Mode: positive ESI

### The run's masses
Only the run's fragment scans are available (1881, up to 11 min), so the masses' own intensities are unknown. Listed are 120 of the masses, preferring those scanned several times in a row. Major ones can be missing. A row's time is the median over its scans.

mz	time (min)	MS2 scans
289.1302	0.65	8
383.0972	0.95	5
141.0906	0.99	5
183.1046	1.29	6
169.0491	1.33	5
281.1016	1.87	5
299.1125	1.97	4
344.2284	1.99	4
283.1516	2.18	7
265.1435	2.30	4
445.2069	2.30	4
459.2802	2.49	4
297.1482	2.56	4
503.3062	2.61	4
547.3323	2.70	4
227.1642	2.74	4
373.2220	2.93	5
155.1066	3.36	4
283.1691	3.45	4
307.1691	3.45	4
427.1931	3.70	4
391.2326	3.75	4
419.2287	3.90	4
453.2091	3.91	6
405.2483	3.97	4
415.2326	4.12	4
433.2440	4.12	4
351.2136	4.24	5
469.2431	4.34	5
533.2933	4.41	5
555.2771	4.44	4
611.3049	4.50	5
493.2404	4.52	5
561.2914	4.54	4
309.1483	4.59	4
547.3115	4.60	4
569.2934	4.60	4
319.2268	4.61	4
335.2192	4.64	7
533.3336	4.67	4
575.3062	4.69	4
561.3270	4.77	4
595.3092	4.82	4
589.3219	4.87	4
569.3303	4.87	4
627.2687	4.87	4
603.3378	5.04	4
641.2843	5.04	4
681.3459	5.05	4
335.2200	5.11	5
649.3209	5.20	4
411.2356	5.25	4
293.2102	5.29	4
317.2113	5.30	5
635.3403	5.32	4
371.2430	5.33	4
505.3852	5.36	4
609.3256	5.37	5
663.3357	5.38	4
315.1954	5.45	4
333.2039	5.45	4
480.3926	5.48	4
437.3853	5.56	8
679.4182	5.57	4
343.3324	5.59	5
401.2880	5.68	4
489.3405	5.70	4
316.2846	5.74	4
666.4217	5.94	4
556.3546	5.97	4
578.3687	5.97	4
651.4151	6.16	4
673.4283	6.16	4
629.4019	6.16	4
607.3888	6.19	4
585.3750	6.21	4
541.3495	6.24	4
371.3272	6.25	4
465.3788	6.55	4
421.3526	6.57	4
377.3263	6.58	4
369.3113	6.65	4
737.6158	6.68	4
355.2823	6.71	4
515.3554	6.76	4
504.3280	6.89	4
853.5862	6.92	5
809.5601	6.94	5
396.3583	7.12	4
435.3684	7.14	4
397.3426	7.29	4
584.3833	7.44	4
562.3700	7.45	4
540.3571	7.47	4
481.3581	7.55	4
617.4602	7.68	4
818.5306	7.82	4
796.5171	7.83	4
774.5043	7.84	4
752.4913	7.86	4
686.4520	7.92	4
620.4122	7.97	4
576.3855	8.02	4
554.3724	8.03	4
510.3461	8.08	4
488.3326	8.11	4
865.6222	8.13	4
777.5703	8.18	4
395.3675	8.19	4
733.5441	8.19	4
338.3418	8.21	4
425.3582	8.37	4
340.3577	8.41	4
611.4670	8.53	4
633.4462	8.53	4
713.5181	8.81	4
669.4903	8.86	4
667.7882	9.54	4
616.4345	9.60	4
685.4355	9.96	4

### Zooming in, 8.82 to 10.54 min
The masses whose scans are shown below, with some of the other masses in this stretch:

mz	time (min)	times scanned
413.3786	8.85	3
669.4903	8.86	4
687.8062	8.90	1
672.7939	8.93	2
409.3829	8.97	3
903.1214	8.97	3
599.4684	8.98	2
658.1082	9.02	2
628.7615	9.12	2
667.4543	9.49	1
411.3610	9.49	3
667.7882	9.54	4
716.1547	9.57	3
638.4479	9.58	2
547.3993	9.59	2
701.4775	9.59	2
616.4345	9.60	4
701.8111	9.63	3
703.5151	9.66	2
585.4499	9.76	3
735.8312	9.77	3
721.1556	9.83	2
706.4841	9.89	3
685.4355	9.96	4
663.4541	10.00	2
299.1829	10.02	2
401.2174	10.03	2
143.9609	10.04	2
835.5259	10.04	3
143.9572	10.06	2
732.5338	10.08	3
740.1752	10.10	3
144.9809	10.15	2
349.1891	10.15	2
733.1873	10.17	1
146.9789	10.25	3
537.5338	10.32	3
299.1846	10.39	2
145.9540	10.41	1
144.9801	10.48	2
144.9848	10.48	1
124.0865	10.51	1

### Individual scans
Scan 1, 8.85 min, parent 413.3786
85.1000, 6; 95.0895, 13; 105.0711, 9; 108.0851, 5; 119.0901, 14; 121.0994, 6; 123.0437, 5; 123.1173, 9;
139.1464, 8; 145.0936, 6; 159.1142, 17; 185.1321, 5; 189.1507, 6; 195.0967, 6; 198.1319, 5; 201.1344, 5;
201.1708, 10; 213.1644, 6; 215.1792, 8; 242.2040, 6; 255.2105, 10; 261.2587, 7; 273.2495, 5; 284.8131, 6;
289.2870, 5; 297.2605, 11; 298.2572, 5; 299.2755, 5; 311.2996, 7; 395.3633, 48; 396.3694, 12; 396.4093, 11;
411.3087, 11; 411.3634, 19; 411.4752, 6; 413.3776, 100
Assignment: Composition C29H49O+; not identified further.

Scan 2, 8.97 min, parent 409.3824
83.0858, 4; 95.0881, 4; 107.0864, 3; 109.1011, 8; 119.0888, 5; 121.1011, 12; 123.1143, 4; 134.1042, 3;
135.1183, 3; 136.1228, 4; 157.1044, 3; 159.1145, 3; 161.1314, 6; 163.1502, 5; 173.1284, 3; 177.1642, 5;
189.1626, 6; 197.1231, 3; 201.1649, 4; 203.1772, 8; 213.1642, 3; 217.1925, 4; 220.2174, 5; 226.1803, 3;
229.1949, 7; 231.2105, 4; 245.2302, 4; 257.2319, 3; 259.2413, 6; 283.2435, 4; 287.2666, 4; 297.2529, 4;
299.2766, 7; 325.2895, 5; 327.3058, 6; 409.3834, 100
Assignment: Composition C30H49+; not identified further.

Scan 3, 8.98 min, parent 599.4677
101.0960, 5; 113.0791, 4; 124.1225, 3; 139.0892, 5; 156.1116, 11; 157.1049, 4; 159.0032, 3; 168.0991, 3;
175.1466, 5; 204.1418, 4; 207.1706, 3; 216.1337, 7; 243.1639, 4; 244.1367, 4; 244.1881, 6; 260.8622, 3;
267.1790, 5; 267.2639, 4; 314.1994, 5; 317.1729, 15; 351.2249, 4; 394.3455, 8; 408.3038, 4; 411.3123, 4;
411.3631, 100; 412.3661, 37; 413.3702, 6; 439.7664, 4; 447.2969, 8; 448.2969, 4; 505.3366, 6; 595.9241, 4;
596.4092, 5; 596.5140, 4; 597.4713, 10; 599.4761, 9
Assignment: Best ion formula, uncertain: C38H63O5+. Confidence 0.82.
Peak formulas, by exact mass:
m/z 101.0960 C6H13O+
m/z 317.1729 C19H25O4+
m/z 411.3631 C29H47O+

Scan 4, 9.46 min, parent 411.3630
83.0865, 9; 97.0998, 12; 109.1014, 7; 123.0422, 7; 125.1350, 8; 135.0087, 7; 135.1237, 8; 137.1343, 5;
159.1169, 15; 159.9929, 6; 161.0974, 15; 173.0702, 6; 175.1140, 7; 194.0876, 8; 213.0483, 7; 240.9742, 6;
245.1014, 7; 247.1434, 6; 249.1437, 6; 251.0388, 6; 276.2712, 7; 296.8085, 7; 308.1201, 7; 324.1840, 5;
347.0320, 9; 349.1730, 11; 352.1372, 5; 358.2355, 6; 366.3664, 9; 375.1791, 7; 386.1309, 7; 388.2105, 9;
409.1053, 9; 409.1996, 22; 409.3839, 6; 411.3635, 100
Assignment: Best ion formula, uncertain: C29H47O+. A better scan would help confirm this.

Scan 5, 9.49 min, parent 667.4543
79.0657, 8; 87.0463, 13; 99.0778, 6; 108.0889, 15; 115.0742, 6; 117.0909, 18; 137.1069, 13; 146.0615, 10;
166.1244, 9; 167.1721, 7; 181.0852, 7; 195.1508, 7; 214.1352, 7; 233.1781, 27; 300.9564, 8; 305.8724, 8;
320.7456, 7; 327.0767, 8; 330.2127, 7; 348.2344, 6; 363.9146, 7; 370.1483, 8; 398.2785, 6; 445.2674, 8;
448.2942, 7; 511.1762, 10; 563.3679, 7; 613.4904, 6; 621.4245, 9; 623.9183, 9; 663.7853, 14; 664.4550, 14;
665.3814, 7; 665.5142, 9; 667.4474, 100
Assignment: By mass alone: 137.1069 C8H13N2+, 117.0909 C6H13O2+.

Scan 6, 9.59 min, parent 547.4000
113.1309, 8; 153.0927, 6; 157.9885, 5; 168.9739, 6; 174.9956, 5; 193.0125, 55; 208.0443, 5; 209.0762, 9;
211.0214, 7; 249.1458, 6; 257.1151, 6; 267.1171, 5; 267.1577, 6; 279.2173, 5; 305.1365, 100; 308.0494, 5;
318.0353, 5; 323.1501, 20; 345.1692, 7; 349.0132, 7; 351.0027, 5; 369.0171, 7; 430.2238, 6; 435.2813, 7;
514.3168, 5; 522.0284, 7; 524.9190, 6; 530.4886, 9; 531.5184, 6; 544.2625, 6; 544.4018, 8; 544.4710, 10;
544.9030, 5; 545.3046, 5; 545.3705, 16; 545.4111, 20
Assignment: C33H55O6+; most likely C33H54O6 as [M+H]+. No structure assigned. Confidence 0.84.
Peak formulas, by exact mass:
m/z 193.0125 C9H5O5+
m/z 267.1577 C15H23O4+
m/z 279.2173 C14H31O5+
m/z 305.1365 C17H21O5+

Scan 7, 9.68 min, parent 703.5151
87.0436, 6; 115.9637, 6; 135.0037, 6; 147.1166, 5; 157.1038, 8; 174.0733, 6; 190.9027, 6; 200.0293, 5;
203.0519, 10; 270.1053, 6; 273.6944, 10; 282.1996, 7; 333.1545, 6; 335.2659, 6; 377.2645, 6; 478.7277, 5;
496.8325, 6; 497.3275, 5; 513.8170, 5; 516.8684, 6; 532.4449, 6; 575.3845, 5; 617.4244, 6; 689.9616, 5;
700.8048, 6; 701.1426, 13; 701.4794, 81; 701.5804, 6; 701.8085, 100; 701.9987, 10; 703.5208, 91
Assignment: By mass alone: 147.1166 C11H15+, 87.0436 C4H7O2+.

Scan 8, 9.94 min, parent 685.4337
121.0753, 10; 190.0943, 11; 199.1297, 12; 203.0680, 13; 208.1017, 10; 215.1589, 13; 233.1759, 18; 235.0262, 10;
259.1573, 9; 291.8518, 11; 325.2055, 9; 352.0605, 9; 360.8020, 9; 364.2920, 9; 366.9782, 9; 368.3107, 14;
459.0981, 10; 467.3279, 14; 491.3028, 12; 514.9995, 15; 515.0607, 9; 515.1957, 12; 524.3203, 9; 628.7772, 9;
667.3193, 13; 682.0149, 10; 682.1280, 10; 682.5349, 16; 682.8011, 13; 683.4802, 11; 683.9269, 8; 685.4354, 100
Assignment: Best ion formula, uncertain: C42H63NaO4P+. Another ion of the same compound would help confirm this.

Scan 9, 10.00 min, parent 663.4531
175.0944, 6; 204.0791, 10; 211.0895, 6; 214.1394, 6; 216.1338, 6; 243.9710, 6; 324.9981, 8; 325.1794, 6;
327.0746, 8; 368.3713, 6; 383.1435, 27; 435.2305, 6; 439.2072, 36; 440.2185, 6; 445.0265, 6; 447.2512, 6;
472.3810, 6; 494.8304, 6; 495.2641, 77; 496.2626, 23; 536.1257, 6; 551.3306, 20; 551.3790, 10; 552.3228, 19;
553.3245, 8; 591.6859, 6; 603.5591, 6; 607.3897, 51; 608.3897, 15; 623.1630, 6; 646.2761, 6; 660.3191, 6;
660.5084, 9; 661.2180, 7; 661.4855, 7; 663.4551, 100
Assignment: Tentatively Tris(2,4-di-tert-butylphenyl)phosphate, CC(C)(C)c1ccc(OP(=O)(Oc2ccc(C(C)(C)C)cc2C(C)(C)C)Oc2ccc(C(C)(C)C)cc2C(C)(C)C)c(C(C)(C)C)c1 or a related isomer (C42H63O4P, [M+H]+).

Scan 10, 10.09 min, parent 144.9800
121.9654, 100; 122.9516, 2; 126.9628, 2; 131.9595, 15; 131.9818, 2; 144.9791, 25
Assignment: Likely inorganic or metal-containing ion. Confidence 0.80.

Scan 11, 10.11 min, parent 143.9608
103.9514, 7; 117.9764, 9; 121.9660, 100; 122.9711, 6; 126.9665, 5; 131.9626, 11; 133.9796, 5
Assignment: Likely inorganic or metal-containing ion. A better scan would help confirm this. Confidence 0.65.

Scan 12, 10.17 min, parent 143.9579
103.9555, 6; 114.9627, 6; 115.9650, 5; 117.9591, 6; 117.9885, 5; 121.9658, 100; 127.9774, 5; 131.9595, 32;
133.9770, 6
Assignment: Likely inorganic or metal-containing ion. A better scan would help confirm this. Confidence 0.78.

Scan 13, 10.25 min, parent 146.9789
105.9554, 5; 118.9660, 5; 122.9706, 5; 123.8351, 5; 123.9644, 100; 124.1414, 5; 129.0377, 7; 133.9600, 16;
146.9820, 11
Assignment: Likely inorganic or metal-containing ion. Confidence 0.80.

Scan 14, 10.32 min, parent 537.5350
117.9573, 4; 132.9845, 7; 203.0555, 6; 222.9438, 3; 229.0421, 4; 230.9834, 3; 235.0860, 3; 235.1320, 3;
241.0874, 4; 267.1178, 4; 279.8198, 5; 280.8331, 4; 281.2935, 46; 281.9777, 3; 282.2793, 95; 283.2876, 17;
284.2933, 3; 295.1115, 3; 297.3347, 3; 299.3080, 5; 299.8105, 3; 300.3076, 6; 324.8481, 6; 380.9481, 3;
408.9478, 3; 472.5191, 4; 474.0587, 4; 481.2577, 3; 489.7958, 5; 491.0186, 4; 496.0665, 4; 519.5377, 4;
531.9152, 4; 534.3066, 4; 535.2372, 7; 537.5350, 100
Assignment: C34H69N2O2+; most likely C34H68N2O2 as [M+H]+. No structure assigned. A better scan would help confirm this. Confidence 0.82.
Peak formulas, by exact mass:
m/z 281.2935 C18H37N2+
m/z 282.2793 C18H36NO+
m/z 537.5350 C34H69N2O2+ (precursor)
Ranked candidates for C34H68N2O2 [M+H]+:
N-[2-(hexadecanoylamino)ethyl]hexadecanamide, CCCCCCCCCCCCCCCC(=O)NCCNC(=O)CCCCCCCCCCCCCCC, p=0.32
2-hexyl-N-[2-(2-hexyldecanoylamino)ethyl]decanamide, CCCCCCCCC(CCCCCC)C(=O)NCCNC(=O)C(CCCCCC)CCCCCCCC, p=0.04
something else, p=0.64

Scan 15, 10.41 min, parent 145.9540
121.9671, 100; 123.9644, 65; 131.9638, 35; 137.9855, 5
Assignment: Likely inorganic or metal-containing ion. A better scan would help confirm this. Confidence 0.78.

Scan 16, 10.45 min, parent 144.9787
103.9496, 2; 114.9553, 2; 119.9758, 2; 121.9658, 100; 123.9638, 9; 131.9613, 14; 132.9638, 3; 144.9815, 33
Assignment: Likely inorganic or metal-containing ion. Confidence 0.80.

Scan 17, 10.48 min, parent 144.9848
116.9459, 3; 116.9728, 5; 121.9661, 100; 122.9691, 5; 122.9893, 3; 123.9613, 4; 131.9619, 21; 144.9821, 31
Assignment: Likely inorganic or metal-containing ion. A better scan would help confirm this. Confidence 0.78.

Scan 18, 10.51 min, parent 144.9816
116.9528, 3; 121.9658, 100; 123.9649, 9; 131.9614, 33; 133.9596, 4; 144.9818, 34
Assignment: Likely inorganic or metal-containing ion. Confidence 0.80.

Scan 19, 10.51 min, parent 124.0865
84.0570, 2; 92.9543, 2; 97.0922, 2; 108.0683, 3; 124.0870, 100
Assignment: Best ion formula, uncertain: C6H10N3+.

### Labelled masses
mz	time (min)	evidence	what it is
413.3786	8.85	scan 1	probably C29H49O+
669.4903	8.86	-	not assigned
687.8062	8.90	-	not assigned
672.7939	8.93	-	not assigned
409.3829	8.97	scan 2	probably C30H49+
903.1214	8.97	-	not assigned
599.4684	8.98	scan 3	tentatively C38H63O5+
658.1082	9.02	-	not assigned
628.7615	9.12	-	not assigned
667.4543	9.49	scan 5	not assigned
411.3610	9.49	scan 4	tentatively C29H47O+
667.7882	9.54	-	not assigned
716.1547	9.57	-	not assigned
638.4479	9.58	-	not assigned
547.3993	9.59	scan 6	probably C33H54O6 [M+H]+
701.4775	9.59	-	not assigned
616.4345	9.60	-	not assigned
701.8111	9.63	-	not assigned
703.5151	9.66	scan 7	not assigned
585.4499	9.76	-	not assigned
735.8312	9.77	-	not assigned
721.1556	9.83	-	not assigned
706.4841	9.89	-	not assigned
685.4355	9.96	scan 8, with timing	probably [M+Na]+ of the molecule that gives 663.4541 (tentatively Tris(2,4-di-tert-butylphenyl)phosphate or an isomer), usually a lab contaminant
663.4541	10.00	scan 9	tentatively Tris(2,4-di-tert-butylphenyl)phosphate or an isomer, C42H63O4P [M+H]+, usually a lab contaminant
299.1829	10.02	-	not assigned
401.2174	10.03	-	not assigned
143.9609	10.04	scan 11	probably an inorganic or metal-containing ion
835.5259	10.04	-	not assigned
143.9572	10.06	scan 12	probably an inorganic or metal-containing ion
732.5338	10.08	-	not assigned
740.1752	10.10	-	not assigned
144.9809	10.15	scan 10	probably an inorganic or metal-containing ion
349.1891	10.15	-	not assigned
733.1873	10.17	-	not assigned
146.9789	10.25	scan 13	probably an inorganic or metal-containing ion
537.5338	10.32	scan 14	probably C34H68N2O2 [M+H]+
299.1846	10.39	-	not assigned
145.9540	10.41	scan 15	probably an inorganic or metal-containing ion
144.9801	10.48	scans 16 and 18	probably an inorganic or metal-containing ion
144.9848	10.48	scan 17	probably an inorganic or metal-containing ion
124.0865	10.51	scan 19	tentatively C6H10N3+

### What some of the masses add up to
- At 10.00 min, 2 masses probably come from one molecule, tentatively Tris(2,4-di-tert-butylphenyl)phosphate or an isomer (C42H63O4P), usually a lab contaminant: 663.4541 [M+H]+ and 685.4355 [M+Na]+.